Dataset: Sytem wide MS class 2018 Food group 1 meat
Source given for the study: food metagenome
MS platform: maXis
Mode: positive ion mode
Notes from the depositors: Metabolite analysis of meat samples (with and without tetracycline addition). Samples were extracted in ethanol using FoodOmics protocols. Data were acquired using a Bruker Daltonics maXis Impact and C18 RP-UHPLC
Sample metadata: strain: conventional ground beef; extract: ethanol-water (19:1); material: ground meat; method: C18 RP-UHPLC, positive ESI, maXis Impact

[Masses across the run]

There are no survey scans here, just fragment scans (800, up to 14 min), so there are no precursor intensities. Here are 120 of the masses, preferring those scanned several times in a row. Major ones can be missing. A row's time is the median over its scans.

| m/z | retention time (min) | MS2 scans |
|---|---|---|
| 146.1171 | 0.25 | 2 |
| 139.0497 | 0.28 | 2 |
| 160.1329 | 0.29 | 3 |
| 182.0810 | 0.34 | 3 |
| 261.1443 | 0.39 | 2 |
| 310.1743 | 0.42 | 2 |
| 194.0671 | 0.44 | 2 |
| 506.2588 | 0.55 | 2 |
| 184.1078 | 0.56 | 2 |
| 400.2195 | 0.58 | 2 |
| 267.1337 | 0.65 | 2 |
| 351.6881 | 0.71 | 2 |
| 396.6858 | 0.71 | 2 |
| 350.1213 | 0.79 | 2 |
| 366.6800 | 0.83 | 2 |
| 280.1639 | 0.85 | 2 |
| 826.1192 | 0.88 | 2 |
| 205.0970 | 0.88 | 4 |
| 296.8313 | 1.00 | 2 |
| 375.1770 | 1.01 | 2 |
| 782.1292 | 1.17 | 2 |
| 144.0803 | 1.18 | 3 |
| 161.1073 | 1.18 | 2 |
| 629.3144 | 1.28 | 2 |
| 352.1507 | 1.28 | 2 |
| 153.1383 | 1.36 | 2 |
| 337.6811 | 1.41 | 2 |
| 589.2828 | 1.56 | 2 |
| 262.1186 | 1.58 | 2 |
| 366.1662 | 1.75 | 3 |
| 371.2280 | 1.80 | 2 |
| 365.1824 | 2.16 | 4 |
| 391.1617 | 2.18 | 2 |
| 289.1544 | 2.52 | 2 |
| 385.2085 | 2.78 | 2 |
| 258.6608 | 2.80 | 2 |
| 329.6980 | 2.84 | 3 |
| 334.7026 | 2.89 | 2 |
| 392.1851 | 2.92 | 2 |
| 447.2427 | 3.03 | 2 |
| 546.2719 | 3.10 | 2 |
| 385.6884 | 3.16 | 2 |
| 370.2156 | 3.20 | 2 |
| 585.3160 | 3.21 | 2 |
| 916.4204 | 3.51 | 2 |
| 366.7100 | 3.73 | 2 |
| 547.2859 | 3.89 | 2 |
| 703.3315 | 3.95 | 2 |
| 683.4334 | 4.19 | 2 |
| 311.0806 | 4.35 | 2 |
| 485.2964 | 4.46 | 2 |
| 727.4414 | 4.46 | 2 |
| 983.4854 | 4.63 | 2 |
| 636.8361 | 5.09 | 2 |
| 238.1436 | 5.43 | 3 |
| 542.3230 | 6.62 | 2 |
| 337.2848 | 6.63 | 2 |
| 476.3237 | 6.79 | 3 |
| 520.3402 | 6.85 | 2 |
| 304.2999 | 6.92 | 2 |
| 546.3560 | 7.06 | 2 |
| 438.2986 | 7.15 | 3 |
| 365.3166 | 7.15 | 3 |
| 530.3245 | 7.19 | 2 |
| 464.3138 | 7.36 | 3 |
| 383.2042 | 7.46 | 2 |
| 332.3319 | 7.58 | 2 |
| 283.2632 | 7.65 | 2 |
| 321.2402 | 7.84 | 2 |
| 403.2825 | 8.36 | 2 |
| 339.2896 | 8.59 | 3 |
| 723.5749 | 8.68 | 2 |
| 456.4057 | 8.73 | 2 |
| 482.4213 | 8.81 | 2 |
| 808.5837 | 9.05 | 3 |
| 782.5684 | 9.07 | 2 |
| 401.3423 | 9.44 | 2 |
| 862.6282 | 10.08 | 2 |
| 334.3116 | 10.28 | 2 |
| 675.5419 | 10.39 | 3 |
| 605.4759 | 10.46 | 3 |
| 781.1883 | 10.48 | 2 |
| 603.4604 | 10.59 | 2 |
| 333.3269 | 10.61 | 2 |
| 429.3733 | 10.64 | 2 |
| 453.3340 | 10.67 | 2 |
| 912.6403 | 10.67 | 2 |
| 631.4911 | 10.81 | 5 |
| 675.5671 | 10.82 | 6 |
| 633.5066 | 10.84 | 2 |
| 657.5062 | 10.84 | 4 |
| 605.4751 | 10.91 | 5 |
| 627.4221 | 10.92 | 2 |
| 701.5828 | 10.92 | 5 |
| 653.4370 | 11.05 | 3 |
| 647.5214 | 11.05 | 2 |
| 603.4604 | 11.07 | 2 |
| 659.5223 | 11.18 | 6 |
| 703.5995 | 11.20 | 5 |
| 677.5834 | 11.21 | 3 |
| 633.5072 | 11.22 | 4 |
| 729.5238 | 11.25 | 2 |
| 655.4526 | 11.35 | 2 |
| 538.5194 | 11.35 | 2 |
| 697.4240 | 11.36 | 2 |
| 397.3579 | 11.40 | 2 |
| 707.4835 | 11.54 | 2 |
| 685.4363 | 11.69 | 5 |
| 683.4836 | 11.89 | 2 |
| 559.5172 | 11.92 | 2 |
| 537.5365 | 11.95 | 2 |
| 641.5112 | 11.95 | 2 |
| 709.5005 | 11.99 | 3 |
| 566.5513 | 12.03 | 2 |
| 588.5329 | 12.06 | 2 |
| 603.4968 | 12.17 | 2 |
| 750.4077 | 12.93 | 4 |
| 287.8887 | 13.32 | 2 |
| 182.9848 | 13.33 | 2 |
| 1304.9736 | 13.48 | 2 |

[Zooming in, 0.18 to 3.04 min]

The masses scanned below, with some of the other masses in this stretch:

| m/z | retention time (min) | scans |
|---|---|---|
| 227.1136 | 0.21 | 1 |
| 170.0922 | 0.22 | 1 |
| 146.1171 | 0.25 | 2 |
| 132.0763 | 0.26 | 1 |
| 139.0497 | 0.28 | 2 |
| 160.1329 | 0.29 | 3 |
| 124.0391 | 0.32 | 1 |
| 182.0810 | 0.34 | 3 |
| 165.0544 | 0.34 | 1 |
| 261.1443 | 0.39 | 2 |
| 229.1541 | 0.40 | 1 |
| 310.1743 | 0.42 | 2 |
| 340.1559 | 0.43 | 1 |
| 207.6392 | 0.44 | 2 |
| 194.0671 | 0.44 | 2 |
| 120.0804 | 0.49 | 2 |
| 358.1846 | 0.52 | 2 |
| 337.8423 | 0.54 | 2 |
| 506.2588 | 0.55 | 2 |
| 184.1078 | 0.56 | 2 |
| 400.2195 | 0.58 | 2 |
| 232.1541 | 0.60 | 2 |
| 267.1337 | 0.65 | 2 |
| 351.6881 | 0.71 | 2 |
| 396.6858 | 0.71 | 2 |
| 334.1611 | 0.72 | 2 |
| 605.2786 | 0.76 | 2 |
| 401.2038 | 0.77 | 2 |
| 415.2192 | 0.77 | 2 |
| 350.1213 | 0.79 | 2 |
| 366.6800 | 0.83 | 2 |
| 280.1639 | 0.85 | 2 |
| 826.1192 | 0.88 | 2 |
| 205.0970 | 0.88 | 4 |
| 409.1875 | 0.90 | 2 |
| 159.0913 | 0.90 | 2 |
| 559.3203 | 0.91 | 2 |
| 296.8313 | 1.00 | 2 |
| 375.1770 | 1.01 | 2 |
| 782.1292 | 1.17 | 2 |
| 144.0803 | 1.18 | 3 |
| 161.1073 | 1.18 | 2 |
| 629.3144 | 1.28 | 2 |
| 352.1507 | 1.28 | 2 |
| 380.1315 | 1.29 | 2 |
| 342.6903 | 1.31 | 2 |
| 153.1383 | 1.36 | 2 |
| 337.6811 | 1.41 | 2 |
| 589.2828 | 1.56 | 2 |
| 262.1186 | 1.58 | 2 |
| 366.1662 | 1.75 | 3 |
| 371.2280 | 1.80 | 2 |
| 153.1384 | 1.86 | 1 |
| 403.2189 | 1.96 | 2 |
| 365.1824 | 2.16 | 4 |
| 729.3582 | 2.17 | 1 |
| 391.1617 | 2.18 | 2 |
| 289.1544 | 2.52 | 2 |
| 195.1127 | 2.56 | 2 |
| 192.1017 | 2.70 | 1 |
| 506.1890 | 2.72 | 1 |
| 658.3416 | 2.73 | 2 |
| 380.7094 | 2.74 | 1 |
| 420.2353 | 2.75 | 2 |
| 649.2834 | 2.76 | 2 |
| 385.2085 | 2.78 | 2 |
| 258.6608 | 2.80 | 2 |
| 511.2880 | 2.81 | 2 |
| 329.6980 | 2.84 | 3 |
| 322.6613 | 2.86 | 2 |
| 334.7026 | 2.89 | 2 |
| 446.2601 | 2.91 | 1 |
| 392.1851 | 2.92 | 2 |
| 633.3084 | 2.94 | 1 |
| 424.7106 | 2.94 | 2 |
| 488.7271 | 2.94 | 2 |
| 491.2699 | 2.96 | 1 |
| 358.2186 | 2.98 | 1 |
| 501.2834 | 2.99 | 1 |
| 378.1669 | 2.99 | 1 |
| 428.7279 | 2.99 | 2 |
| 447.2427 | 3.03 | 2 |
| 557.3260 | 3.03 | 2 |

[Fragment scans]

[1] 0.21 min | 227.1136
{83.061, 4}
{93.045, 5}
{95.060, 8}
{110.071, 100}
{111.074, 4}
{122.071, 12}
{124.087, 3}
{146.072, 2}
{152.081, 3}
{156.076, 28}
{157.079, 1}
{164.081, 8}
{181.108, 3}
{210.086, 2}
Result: [M+H]+, C9H14N4O3, NCCC(=O)NC(Cc1c[nH]cn1)C(=O)O, Carnosine [level 2]. Belongs to Peptidomimetics.
Assigned peaks:
210.086 C9H12N3O3+ (loss of NH3)
181.108 C8H13N4O+ (loss of CH2O2)
164.081 C8H10N3O+ (loss of CH5NO2)
156.076 C6H10N3O2+ (piece *NC(Cc1c[nH]cn1)C(=O)O)
152.081 C7H10N3O+ (loss of C2H5NO2)
122.071 C6H8N3+ (loss of C3H7NO3)
110.071 C5H8N3+ histidine immonium
95.060 C5H7N2+ (loss of C4H8N2O3)
93.045 C5H5N2+ (loss of C4H10N2O3)
83.061 C4H7N2+ (piece *Cc1c[nH]cn1)

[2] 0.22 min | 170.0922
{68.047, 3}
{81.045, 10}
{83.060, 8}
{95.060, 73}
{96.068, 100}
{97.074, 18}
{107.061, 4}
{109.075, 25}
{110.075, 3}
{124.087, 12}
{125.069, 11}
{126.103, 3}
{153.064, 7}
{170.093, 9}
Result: Neutral formula C7H11N3O2 ([M+H]+); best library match 3-methylhistidine, SMILES Cn1cncc1CC(N)C(=O)O. The spectrum does not separate it from 1-Methyl-L-histidine (Cn1cnc(CC(N)C(=O)O)c1). (Organic acids and derivatives > Carboxylic acids and derivatives).
Assigned peaks:
170.093 C7H12N3O2+ precursor
109.075 C6H9N2+ (loss of CH3NO2)
95.060 C5H7N2+ (loss of C2H5NO2)
83.060 C4H7N2+ (loss of C3H5NO2)
81.045 C4H5N2+ (loss of C3H7NO2)

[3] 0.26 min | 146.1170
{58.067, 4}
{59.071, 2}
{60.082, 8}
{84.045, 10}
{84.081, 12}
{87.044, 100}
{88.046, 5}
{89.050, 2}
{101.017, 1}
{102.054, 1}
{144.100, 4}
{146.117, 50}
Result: [M]+ of C7H16NO2; best candidate, uncertain: Acetylcholine, CC(=O)OCC[N+](C)(C)C. Confidence 0.56.
Assigned peaks:
146.117 C7H16NO2+ precursor
87.044 C4H7O2+ (loss of C3H9N)
84.081 C5H10N+ (loss of C2H6O2)
84.045 C4H6NO+
Chance of each structure for C7H16NO2 [M]+:
0.56 Acetylcholine, CC(=O)OCC[N+](C)(C)C
0.09 Deoxycarnitine, C[N+](C)(C)CCCC(=O)O
0.35 none of these

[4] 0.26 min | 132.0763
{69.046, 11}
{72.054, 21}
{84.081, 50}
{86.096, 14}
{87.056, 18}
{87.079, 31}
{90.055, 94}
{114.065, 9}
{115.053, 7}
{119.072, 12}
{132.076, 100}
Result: Likely Creatine, CN(CC(=O)O)C(=N)N (C4H9N3O2, [M+H]+). Confidence 0.78. Class: Carboxylic acids and derivatives. This scan alone may not settle the call.
Assigned peaks:
132.076 C4H10N3O2+ precursor
114.065 C4H8N3O+ (loss of H2O)
90.055 C3H8NO2+ (loss of CH2N2)
87.056 C3H7N2O+ (loss of CH3NO)
Chance of each structure for C4H9N3O2 [M+H]+:
0.78 Creatine, CN(CC(=O)O)C(=N)N
0.22 none of these

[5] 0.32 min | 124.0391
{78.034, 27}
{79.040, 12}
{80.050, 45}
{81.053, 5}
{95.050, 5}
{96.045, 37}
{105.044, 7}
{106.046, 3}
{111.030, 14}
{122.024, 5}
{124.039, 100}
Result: Likely nicotinic acid, O=C(O)c1cccnc1 (C6H5NO2, [M+H]+). Confidence 0.87. Class: Pyridines and derivatives.
Assigned peaks:
124.039 C6H6NO2+ precursor
111.030 C5H5NO2+•
96.045 C5H6NO+ (loss of CO)
80.050 C5H6N+ (loss of CO2)
78.034 C5H4N+ (loss of CH2O2)
Chance of each structure for C6H5NO2 [M+H]+:
0.87 nicotinic acid, O=C(O)c1cccnc1
0.13 none of these

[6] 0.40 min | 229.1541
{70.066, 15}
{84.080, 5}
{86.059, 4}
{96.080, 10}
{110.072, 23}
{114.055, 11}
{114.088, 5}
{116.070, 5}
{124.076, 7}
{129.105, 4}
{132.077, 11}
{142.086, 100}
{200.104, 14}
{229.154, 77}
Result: [M]+ of C11H21N2O3; best candidate, uncertain: Tmap, CC(C(=O)N1CCCC1C(=O)[O-])[N+](C)(C)C. Confidence 0.64.
Assigned peaks:
229.154 C11H21N2O3+ precursor
142.086 C7H12NO2+ (loss of C4H9NO)
124.076 C7H10NO+ (loss of C4H11NO2)
116.070 C5H10NO2+ (loss of C6H11NO)
114.055 C5H8NO2+ (loss of C6H13NO)
96.080 C6H10N+ (loss of C5H11NO3)
86.059 C4H8NO+ (loss of C7H13NO2)
84.080 C5H10N+ (loss of C6H11NO3)
70.066 C4H8N+ (loss of C7H13NO3)
Chance of each structure:
0.64 Tmap, CC(C(=O)N1CCCC1C(=O)[O-])[N+](C)(C)C as [M]+
0.03 C[N+](C)(C)CCC(=O)N1CCCC1C(=O)O as [M]+ (in silico)
0.33 none of these

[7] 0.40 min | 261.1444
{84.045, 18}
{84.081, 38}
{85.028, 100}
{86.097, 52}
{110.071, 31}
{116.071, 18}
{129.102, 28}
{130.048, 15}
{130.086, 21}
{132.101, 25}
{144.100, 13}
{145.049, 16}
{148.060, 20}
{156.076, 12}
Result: C11H21N2O5+; most likely C11H20N2O5 as [M+H]+. No structure assigned. Confidence 0.78. Class: Carboxylic acids and derivatives.
Assigned peaks:
148.060 C5H10NO4+ (loss of C6H11NO)
145.049 C6H9O4+ (loss of C5H12N2O)
132.101 C6H14NO2+ (loss of C5H7NO3)
130.086 C6H12NO2+ (loss of C5H9NO3)
129.102 C6H13N2O+ (loss of C5H8O4)
116.071 C5H10NO2+ (loss of C6H11NO3)
86.097 C5H12N+ (loss of C6H9NO5)
85.028 C4H5O2+ (loss of C7H16N2O3)
84.081 C5H10N+ (loss of C6H11NO5)
84.045 C4H6NO+ (loss of C7H15NO4)

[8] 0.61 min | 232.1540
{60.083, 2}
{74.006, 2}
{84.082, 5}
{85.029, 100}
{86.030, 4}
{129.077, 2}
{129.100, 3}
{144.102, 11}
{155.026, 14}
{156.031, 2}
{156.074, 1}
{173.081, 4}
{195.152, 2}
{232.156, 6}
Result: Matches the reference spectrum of CAR 4:0: C11H21NO4, ion [M+H]+. Belongs to acylcarnitine.
Assigned peaks:
232.156 C11H22NO4+ precursor
173.081 C8H13O4+ (loss of C3H9N)
144.102 C7H14NO2+ (loss of C4H8O2)
85.029 C4H5O2+ (loss of C7H17NO2)

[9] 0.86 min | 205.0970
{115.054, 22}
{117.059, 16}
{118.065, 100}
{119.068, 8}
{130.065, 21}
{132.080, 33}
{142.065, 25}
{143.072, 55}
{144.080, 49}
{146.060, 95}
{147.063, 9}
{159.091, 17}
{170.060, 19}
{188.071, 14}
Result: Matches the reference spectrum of Tryptophan. Formula C11H12N2O2, ion [M+H]+, structure c12ccccc1c(CC(N)C(=O)O)c[nH]2. Class: Organoheterocyclic compounds > Indoles and derivatives.
Assigned peaks:
188.071 C11H10NO2+ (loss of NH3)
170.060 C11H8NO+ (loss of H2O + NH3)
159.091 C10H11N2+ tryptophan immonium
146.060 C9H8NO+ (loss of C2H5NO)
144.080 C10H10N+ (loss of CH3NO2)
143.072 C10H9N+•
142.065 C10H8N+ (loss of CH5NO2)
132.080 C9H10N+ (piece *Cc1c[nH]c2ccccc12)
130.065 C9H8N+ indolylmethyl (quinolinium)
118.065 C8H8N+ (piece *c1c[nH]c2ccccc12)
115.054 C9H7+ (loss of C2H6N2O2)

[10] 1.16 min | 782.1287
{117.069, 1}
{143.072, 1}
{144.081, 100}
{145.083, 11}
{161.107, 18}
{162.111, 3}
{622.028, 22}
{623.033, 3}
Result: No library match. No formula scored well. By mass alone: 161.107 C10H13N2+, 144.081 C10H10N+.

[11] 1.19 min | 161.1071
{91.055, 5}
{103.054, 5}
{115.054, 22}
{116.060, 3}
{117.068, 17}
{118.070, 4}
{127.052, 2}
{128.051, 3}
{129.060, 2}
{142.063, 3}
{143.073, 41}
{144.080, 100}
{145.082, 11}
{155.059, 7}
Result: Likely Tryptamine, NCCc1c[nH]c2ccccc12 (C10H12N2, [M+H]+). Confidence 0.83. Class: Indoles and derivatives.
Assigned peaks:
144.080 C10H10N+ (loss of NH3)
143.073 C10H9N+•
115.054 C9H7+ (loss of CH6N2)
103.054 C8H7+ (loss of C2H6N2)
91.055 C7H7+ (loss of C3H6N2)
Chance of each structure for C10H12N2 [M+H]+:
0.83 Tryptamine, NCCc1c[nH]c2ccccc12
0.17 none of these

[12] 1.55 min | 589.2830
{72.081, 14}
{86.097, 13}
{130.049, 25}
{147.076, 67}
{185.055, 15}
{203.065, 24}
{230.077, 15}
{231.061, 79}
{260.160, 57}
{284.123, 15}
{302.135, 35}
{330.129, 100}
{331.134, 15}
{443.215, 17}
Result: C24H41N6O11+; most likely C24H40N6O11 as [M+H]+. No structure assigned. Confidence 0.98. Class: Carboxylic acids and derivatives.
Assigned peaks:
330.129 C13H20N3O7+
302.135 C12H20N3O6+
284.123 C12H18N3O5+
260.160 C11H22N3O4+
230.077 C8H12N3O5+
203.065 C7H11N2O5+
185.055 C7H9N2O4+
147.076 C5H11N2O3+
130.049 C5H8NO3+
86.097 C5H12N+
72.081 C4H10N+

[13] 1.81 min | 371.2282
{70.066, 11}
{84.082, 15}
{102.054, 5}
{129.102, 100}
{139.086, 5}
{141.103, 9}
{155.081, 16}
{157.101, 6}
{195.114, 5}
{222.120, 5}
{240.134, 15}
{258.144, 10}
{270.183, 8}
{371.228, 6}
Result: Composition C17H31N4O5+; not identified further. Confidence 1.00.
Assigned peaks:
371.228 C17H31N4O5+ precursor
258.144 C11H20N3O4+ (loss of C6H11NO)
240.134 C11H18N3O3+ (loss of C6H13NO2)
157.101 C12H13+
155.081 C7H11N2O2+
141.103 C7H13N2O+
139.086 C7H11N2O+
129.102 C6H13N2O+
Chance of each structure:
0.06 Glu-Lys-Leu, CC(C)CC(NC(=O)C(CCCCN)NC(=O)C(N)CCC(=O)O)C(=O)O as [M+H-H2O]+
0.04 CC(C)CC(NC(=O)C(CCCCN)NC(=O)C1CCC(=O)N1)C(=O)O as [M+H]+ (in silico)
0.04 Glu-Lys-Ile, CCC(C)C(NC(=O)C(CCCCN)NC(=O)C(N)CCC(=O)O)C(=O)O as [M+H-H2O]+
0.86 none of these

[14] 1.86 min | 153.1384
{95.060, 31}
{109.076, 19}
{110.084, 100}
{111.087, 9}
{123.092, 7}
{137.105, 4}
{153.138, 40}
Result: Composition C9H17N2+; not identified further. Confidence 0.99.
Assigned peaks:
153.138 C9H17N2+ precursor
123.092 C7H11N2+ (loss of C2H6)
109.076 C6H9N2+ (loss of C3H8)
95.060 C5H7N2+ (loss of C4H10)

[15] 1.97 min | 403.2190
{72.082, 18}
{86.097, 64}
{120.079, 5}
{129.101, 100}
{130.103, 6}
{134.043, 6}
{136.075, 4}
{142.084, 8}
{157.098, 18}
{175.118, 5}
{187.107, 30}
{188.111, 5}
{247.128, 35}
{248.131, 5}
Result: C17H31N4O7+; most likely C17H30N4O7 as [M+H]+. No structure assigned. Confidence 0.99. Class: Polypeptides.
Assigned peaks:
247.128 C10H19N2O5+ (loss of C7H12N2O2)
187.107 C8H15N2O3+
175.118 C6H15N4O2+
136.075 C8H10NO+
129.101 C6H13N2O+
86.097 C5H12N+
Chance of each structure for C17H30N4O7 [M+H]+:
0.18 CC(C)CC(NC(=O)C(NC(=O)CN)C(C)C)C(=O)NC(CC(=O)O)C(=O)O (in silico)
0.03 CCC(C)C(NC(=O)C(NC(=O)CN)C(C)C)C(=O)NC(CC(=O)O)C(=O)O (in silico)
0.79 none of these

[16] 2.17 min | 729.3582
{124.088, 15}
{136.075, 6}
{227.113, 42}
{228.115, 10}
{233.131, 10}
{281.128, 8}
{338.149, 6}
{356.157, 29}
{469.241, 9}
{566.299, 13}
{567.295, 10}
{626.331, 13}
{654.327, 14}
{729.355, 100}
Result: C34H49N8O10+; most likely C34H48N8O10 as [M+H]+. No structure assigned. Confidence 0.95. Class: Polypeptides.
Assigned peaks:
729.355 C34H49N8O10+ precursor
626.331 C31H44N7O7+ (loss of C3H5NO3)
338.149 C19H20N3O3+
281.128 C17H17N2O2+
136.075 C8H10NO+

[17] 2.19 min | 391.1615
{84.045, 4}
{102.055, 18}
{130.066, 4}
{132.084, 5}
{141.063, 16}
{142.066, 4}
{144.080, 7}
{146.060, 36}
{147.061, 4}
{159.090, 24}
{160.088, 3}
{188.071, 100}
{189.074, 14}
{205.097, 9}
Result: C18H23N4O6+; most likely C18H22N4O6 as [M+H]+. No structure assigned. Confidence 1.00. Class: Carboxylic acids and derivatives.
Assigned peaks:
205.097 C11H13N2O2+ (loss of C7H10N2O4)
188.071 C11H10NO2+
146.060 C9H8NO+
144.080 C10H10N+
130.066 C9H8N+
102.055 C4H8NO2+
84.045 C4H6NO+

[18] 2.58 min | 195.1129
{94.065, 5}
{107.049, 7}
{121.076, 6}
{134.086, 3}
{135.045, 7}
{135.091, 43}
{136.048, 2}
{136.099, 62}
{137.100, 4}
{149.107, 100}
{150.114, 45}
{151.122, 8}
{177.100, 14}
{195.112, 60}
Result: C10H15N2O2+; most likely C10H14N2O2 as [M+H]+. No structure assigned. Confidence 0.99. Class: Diazines.
Assigned peaks:
195.112 C10H15N2O2+ precursor
151.122 C9H15N2+ (loss of CO2)
150.114 C9H14N2+•
149.107 C9H13N2+ (loss of CH2O2)
136.099 C8H12N2+•
135.091 C8H11N2+ (loss of C2H4O2)
121.076 C7H9N2+ (loss of C3H6O2)
107.049 C7H7O+ (loss of C3H8N2O)
94.065 C6H8N+ (loss of C4H7NO2)

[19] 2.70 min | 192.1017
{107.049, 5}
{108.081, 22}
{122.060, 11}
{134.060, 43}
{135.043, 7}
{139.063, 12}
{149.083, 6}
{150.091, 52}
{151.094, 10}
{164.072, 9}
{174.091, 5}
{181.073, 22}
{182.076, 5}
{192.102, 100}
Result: Composition C11H14NO2+; not identified further. Confidence 1.00. Class: Pyridines and derivatives.
Assigned peaks:
192.102 C11H14NO2+ precursor
174.091 C11H12NO+ (loss of H2O)
150.091 C9H12NO+ (loss of C2H2O)
149.083 C9H11NO+•
139.063 C7H9NO2+•
135.043 C8H7O2+ (loss of C3H7N)
134.060 C8H8NO+ (loss of C3H6O)
122.060 C7H8NO+ (loss of C4H6O)
108.081 C7H10N+ (loss of C4H4O2)
107.049 C7H7O+ (loss of C4H7NO)

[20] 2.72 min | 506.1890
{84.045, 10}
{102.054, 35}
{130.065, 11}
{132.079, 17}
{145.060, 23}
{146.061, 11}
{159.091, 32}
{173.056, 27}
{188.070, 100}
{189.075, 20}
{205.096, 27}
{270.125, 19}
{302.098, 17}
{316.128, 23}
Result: C22H28N5O9+; most likely C22H27N5O9 as [M+H]+. No structure assigned. Confidence 0.97. Class: Polypeptides.
Assigned peaks:
316.128 C16H18N3O4+ (loss of C6H10N2O5)
302.098 C11H16N3O7+
270.125 C17H18O3+•
205.096 C11H13N2O2+
188.070 C11H10NO2+
173.056 C6H9N2O4+
159.091 C10H11N2+
145.060 C5H9N2O3+
130.065 C9H8N+
102.054 C4H8NO2+
84.045 C4H6NO+
Chance of each structure for C22H27N5O9 [M+H]+:
0.21 NC(CC(=O)O)C(=O)NCC(=O)NC(CCC(=O)O)C(=O)NC(Cc1c[nH]c2ccccc12)C(=O)O (in silico)
0.79 none of these

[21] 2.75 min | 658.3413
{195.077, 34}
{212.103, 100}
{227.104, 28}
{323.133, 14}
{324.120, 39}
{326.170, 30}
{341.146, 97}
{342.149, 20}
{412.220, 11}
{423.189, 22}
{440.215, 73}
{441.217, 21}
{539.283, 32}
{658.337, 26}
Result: C28H48N7O11+; most likely C28H47N7O11 as [M+H]+. No structure assigned. Confidence 0.97. Class: Carboxylic acids and derivatives.
Assigned peaks:
658.337 C28H48N7O11+ precursor
539.283 C24H39N6O8+ (loss of C4H9NO3)
326.170 C15H24N3O5+
227.104 C11H11N6+
212.103 C9H14N3O3+
195.077 C9H11N2O3+
Chance of each structure for C28H47N7O11 [M+H]+:
0.19 CC(C)C(NC(=O)C(CCC(=O)O)NC(=O)C1CCCN1C(=O)C(N)CC(N)=O)C(=O)NC(C(=O)NC(C(=O)O)C(C)O)C(C)C (in silico)
0.81 none of these

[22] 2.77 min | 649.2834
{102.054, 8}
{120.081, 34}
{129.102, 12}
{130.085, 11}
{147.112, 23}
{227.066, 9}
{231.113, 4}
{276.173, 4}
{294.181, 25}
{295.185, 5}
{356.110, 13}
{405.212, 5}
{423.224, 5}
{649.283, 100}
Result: C29H41N6O11+; most likely C29H40N6O11 as [M+H]+. No structure assigned. Confidence 0.93.
Assigned peaks:
649.283 C29H41N6O11+ precursor
423.224 C20H31N4O6+
294.181 C15H24N3O3+
276.173 C17H24O3+•
231.113 C13H15N2O2+
147.112 C6H15N2O2+
129.102 C6H13N2O+
120.081 C8H10N+
102.054 C4H8NO2+
Chance of each structure for C29H40N6O11 [M+H]+:
0.22 NCCCCC(NC(=O)C(Cc1ccccc1)NC(=O)C(CCC(=O)O)NC(=O)C(CC(=O)O)NC(=O)C1CCC(=O)N1)C(=O)O (in silico)
0.78 none of these

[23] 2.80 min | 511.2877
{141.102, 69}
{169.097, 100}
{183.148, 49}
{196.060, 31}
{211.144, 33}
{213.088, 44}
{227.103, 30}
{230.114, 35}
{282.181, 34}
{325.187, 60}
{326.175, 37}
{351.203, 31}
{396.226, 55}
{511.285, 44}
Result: C23H39N6O7+; most likely C23H38N6O7 as [M+H]+. No structure assigned. Confidence 0.91.
Assigned peaks:
511.285 C23H39N6O7+ precursor
326.175 C20H24NO3+
325.187 C15H25N4O4+ (loss of C8H14N2O3)
282.181 C14H24N3O3+
230.114 C9H16N3O4+
213.088 C10H9N6+
211.144 C11H19N2O2+
196.060 C9H10NO4+
183.148 C10H19N2O+
169.097 C8H13N2O2+
141.102 C7H13N2O+
Chance of each structure for C23H38N6O7 [M+H]+:
0.17 CC(C)CC(NC(=O)C1CCCN1C(=O)C(C)N)C(=O)NC(CC(N)=O)C(=O)N1CCCC1C(=O)O (in silico)
0.83 none of these

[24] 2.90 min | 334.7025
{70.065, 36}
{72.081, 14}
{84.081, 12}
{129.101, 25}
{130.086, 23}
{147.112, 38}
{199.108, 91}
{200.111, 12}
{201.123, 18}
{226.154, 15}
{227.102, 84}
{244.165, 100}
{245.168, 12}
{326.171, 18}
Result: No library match. No formula scored well. By mass alone: 84.081 C5H10N+, 72.081 C4H10N+, 70.065 C4H8N+. Commonly read as 70.065 (proline immonium), though other structures fit.

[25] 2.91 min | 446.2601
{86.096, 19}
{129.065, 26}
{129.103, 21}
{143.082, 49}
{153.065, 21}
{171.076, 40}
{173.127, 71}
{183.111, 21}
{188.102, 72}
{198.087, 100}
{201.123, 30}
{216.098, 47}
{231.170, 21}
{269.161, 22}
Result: C19H36N5O7+; most likely C19H35N5O7 as [M+H]+. No structure assigned. Confidence 0.95.
Assigned peaks:
269.161 C12H21N4O3+ (loss of C7H15NO4)
231.170 C11H23N2O3+
216.098 C8H14N3O4+
201.123 C9H17N2O3+
198.087 C8H12N3O3+
188.102 C7H14N3O3+
173.127 C8H17N2O2+
171.076 C7H11N2O3+
153.065 C7H9N2O2+
143.082 C6H11N2O2+
129.065 C5H9N2O2+
86.096 C5H12N+
Chance of each structure for C19H35N5O7 [M+H]+:
0.09 CC(C)CC(NC(=O)C(NC(=O)C(NC(=O)C(N)CC(N)=O)C(C)O)C(C)C)C(=O)O (in silico)
0.05 CCC(C)C(NC(=O)C(NC(=O)C(NC(=O)C(N)CC(N)=O)C(C)O)C(C)C)C(=O)O (in silico)
0.86 none of these

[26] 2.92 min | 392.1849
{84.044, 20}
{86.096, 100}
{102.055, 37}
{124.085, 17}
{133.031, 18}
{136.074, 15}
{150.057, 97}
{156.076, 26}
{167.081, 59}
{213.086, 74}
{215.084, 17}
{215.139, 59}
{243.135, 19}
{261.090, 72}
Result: [M+H]+ of C16H29N3O6S; a weak lead is Ile-Met-Glu, CCC(C)C(N)C(=O)NC(CCSC)C(=O)NC(CCC(=O)O)C(=O)O or something close to it. Confidence 0.51. Class: Polypeptides.
Assigned peaks:
261.090 C10H17N2O4S+ (loss of C6H13NO2)
243.135 C14H17N3O+•
215.139 C10H19N2O3+ (loss of C6H11NO3S)
215.084 C9H15N2O2S+ (loss of C7H15NO4)
213.086 C9H13N2O4+ (loss of C7H17NO2S)
167.081 C8H11N2O2+
156.076 C6H10N3O2+
150.057 C5H12NO2S+
133.031 C5H9O2S+
102.055 C4H8NO2+
86.096 C5H12N+
84.044 C4H6NO+

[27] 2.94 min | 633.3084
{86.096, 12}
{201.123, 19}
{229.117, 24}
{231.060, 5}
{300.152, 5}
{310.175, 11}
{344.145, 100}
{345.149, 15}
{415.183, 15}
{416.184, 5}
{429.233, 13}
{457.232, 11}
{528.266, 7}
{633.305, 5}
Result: Ion formula probably C26H45N6O12+. Confidence 0.69.
Assigned peaks:
633.305 C26H45N6O12+ precursor
528.266 C23H38N5O9+ (loss of C3H7NO3)
415.183 C17H27N4O8+
344.145 C14H22N3O7+
310.175 C15H24N3O4+
231.060 C8H11N2O6+
229.117 C10H17N2O4+
201.123 C9H17N2O3+
86.096 C5H12N+

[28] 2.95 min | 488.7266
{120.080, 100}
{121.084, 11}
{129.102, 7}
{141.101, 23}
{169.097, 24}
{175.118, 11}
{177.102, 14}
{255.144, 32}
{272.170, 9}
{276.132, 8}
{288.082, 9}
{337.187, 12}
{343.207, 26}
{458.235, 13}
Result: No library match. No formula scored well. By mass alone: 129.102 C6H13N2O+, 120.080 C8H10N+. Commonly read as 120.080 (phenylalanine immonium), though other structures fit.

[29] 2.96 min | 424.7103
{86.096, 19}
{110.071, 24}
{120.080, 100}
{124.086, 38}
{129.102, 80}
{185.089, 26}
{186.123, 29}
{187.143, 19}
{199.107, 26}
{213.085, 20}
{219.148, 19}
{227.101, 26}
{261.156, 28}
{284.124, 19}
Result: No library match. No formula scored well. By mass alone: 129.102 C6H13N2O+, 124.086 C6H10N3+, 120.080 C8H10N+, 110.071 C5H8N3+, 86.096 C5H12N+. Commonly read as 120.080 (phenylalanine immonium), 110.071 (histidine immonium), 86.096 (leucine or isoleucine immonium), though other structures fit.

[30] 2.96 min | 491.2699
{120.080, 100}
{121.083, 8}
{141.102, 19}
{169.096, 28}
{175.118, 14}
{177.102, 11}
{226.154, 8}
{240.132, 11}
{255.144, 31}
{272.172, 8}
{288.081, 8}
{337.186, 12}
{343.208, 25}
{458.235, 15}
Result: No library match. No formula scored well. By mass alone: 141.102 C7H13N2O+, 120.080 C8H10N+. Commonly read as 120.080 (phenylalanine immonium), though other structures fit.

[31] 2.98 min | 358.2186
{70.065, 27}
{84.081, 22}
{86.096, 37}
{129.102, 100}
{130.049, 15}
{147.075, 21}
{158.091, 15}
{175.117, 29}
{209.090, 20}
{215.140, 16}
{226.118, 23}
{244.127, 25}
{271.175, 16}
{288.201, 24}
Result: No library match. No formula scored well. By mass alone: 86.096 C5H12N+, 84.081 C5H10N+, 70.065 C4H8N+. Commonly read as 86.096 (leucine or isoleucine immonium), 84.081 (lysine or pipecolate immonium), 70.065 (proline immonium), though other structures fit.

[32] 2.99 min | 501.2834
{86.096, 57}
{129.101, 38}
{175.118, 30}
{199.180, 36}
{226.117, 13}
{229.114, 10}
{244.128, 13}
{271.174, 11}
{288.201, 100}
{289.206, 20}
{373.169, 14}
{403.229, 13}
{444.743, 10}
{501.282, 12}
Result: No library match. No formula scored well. By mass alone: 86.096 C5H12N+. Commonly read as 86.096 (leucine or isoleucine immonium), though other structures fit.

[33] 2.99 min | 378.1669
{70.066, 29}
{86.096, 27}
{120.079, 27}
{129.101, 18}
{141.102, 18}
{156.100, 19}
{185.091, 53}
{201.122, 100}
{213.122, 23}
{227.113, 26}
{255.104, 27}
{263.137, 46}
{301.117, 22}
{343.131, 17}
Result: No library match. No formula scored well. By mass alone: 141.102 C7H13N2O+, 86.096 C5H12N+, 70.066 C4H8N+. Commonly read as 86.096 (leucine or isoleucine immonium), 70.066 (proline immonium), though other structures fit.

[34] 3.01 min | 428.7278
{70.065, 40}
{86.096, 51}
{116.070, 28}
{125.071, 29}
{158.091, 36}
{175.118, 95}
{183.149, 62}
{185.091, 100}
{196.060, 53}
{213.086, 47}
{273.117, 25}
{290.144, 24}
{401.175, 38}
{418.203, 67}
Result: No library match. No formula scored well. By mass alone: 116.070 C5H10NO2+, 86.096 C5H12N+, 70.065 C4H8N+. Commonly read as 86.096 (leucine or isoleucine immonium), 70.065 (proline immonium), though other structures fit.

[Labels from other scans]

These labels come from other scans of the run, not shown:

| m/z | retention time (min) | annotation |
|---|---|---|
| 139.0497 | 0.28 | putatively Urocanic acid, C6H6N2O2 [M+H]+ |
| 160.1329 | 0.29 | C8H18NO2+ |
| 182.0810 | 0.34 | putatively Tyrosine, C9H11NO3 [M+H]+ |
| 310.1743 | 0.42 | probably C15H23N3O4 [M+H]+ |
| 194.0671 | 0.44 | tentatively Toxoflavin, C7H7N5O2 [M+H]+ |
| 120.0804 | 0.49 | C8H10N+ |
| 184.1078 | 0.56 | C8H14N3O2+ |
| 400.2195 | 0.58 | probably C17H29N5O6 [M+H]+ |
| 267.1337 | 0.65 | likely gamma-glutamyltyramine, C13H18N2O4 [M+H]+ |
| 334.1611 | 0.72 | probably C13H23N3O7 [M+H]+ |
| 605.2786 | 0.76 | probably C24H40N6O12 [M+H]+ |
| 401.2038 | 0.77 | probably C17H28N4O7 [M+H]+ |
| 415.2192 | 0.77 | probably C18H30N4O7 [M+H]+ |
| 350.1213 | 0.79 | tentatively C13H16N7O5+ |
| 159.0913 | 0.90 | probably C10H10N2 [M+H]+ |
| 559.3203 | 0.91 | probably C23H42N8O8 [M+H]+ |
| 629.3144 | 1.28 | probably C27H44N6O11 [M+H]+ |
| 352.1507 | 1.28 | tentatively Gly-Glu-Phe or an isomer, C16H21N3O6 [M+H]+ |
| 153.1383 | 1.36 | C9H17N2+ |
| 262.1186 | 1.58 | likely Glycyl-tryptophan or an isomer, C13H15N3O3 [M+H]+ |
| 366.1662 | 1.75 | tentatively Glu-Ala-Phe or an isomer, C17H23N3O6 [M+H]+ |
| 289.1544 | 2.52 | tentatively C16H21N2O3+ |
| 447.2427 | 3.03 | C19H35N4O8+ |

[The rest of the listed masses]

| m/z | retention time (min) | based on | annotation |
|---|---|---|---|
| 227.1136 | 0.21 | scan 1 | putatively Carnosine, C9H14N4O3 [M+H]+ |
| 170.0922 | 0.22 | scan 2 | putatively 3-methylhistidine or an isomer, C7H11N3O2 [M+H]+ |
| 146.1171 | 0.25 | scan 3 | tentatively Acetylcholine, C7H16NO2 [M]+ |
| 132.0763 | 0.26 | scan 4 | likely Creatine, C4H9N3O2 [M+H]+ |
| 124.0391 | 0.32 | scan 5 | likely nicotinic acid, C6H5NO2 [M+H]+ |
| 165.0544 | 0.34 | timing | probably [M+H-NH3]+ of the molecule that gives 182.0810 (putatively Tyrosine) |
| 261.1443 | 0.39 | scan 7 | probably C11H20N2O5 [M+H]+ |
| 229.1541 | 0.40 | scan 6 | tentatively Tmap, C11H21N2O3 [M]+ |
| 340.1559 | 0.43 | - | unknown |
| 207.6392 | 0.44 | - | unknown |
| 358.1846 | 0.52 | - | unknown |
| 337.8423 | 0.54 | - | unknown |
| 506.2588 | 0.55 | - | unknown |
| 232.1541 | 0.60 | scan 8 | putatively CAR 4:0, C11H21NO4 [M+H]+ |
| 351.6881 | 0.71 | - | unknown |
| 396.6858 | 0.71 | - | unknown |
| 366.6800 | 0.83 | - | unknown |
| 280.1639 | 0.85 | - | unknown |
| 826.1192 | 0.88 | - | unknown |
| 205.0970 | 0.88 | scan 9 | putatively Tryptophan, C11H12N2O2 [M+H]+ |
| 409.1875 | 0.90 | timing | probably [2M+H]+ of the molecule that gives 205.0970 (putatively Tryptophan) |
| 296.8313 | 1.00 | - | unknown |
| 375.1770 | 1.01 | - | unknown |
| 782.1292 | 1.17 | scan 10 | unknown |
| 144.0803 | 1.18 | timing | probably [M+H-NH3]+ of the molecule that gives 161.1073 (likely Tryptamine) |
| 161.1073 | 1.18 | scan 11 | likely Tryptamine, C10H12N2 [M+H]+ |
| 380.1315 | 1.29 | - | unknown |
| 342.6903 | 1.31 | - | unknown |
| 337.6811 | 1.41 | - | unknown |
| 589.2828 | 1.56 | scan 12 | probably C24H40N6O11 [M+H]+ |
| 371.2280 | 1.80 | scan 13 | C17H31N4O5+ |
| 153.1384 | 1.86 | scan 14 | C9H17N2+ |
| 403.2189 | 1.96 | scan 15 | probably C17H30N4O7 [M+H]+ |
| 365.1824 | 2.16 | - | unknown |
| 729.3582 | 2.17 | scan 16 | probably C34H48N8O10 [M+H]+ |
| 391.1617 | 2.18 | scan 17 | probably C18H22N4O6 [M+H]+ |
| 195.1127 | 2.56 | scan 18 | probably C10H14N2O2 [M+H]+ |
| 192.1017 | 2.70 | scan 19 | C11H14NO2+ |
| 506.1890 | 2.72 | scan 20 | probably C22H27N5O9 [M+H]+ |
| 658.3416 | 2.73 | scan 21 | probably C28H47N7O11 [M+H]+ |
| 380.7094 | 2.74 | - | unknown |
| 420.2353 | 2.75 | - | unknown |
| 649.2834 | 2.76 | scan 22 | probably C29H40N6O11 [M+H]+ |
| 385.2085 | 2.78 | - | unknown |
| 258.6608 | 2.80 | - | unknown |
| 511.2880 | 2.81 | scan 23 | probably C23H38N6O7 [M+H]+ |
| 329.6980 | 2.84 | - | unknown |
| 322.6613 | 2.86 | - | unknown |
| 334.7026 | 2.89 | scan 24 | unknown |
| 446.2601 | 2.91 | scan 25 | probably C19H35N5O7 [M+H]+ |
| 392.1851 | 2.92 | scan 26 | tentatively Ile-Met-Glu or an isomer, C16H29N3O6S [M+H]+ |
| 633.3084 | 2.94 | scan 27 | tentatively C26H45N6O12+ |
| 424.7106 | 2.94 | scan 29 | unknown |
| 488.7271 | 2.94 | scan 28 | unknown |
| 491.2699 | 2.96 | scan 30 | unknown |
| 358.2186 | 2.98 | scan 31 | unknown |
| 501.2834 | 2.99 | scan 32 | unknown |
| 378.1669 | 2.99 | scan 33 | unknown |
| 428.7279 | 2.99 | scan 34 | unknown |
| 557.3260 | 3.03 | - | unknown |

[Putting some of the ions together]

- At 0.34 min, 2 masses probably come from one molecule, putatively Tyrosine (C9H11NO3): 182.0810 [M+H]+ and 165.0544 [M+H-NH3]+.
- At 0.88 min, 2 masses probably come from one molecule, putatively Tryptophan (C11H12N2O2): 205.0970 [M+H]+ and 409.1875 [2M+H]+.
- At 1.18 min, 2 masses probably come from one molecule, likely Tryptamine (C10H12N2): 161.1073 [M+H]+ and 144.0803 [M+H-NH3]+.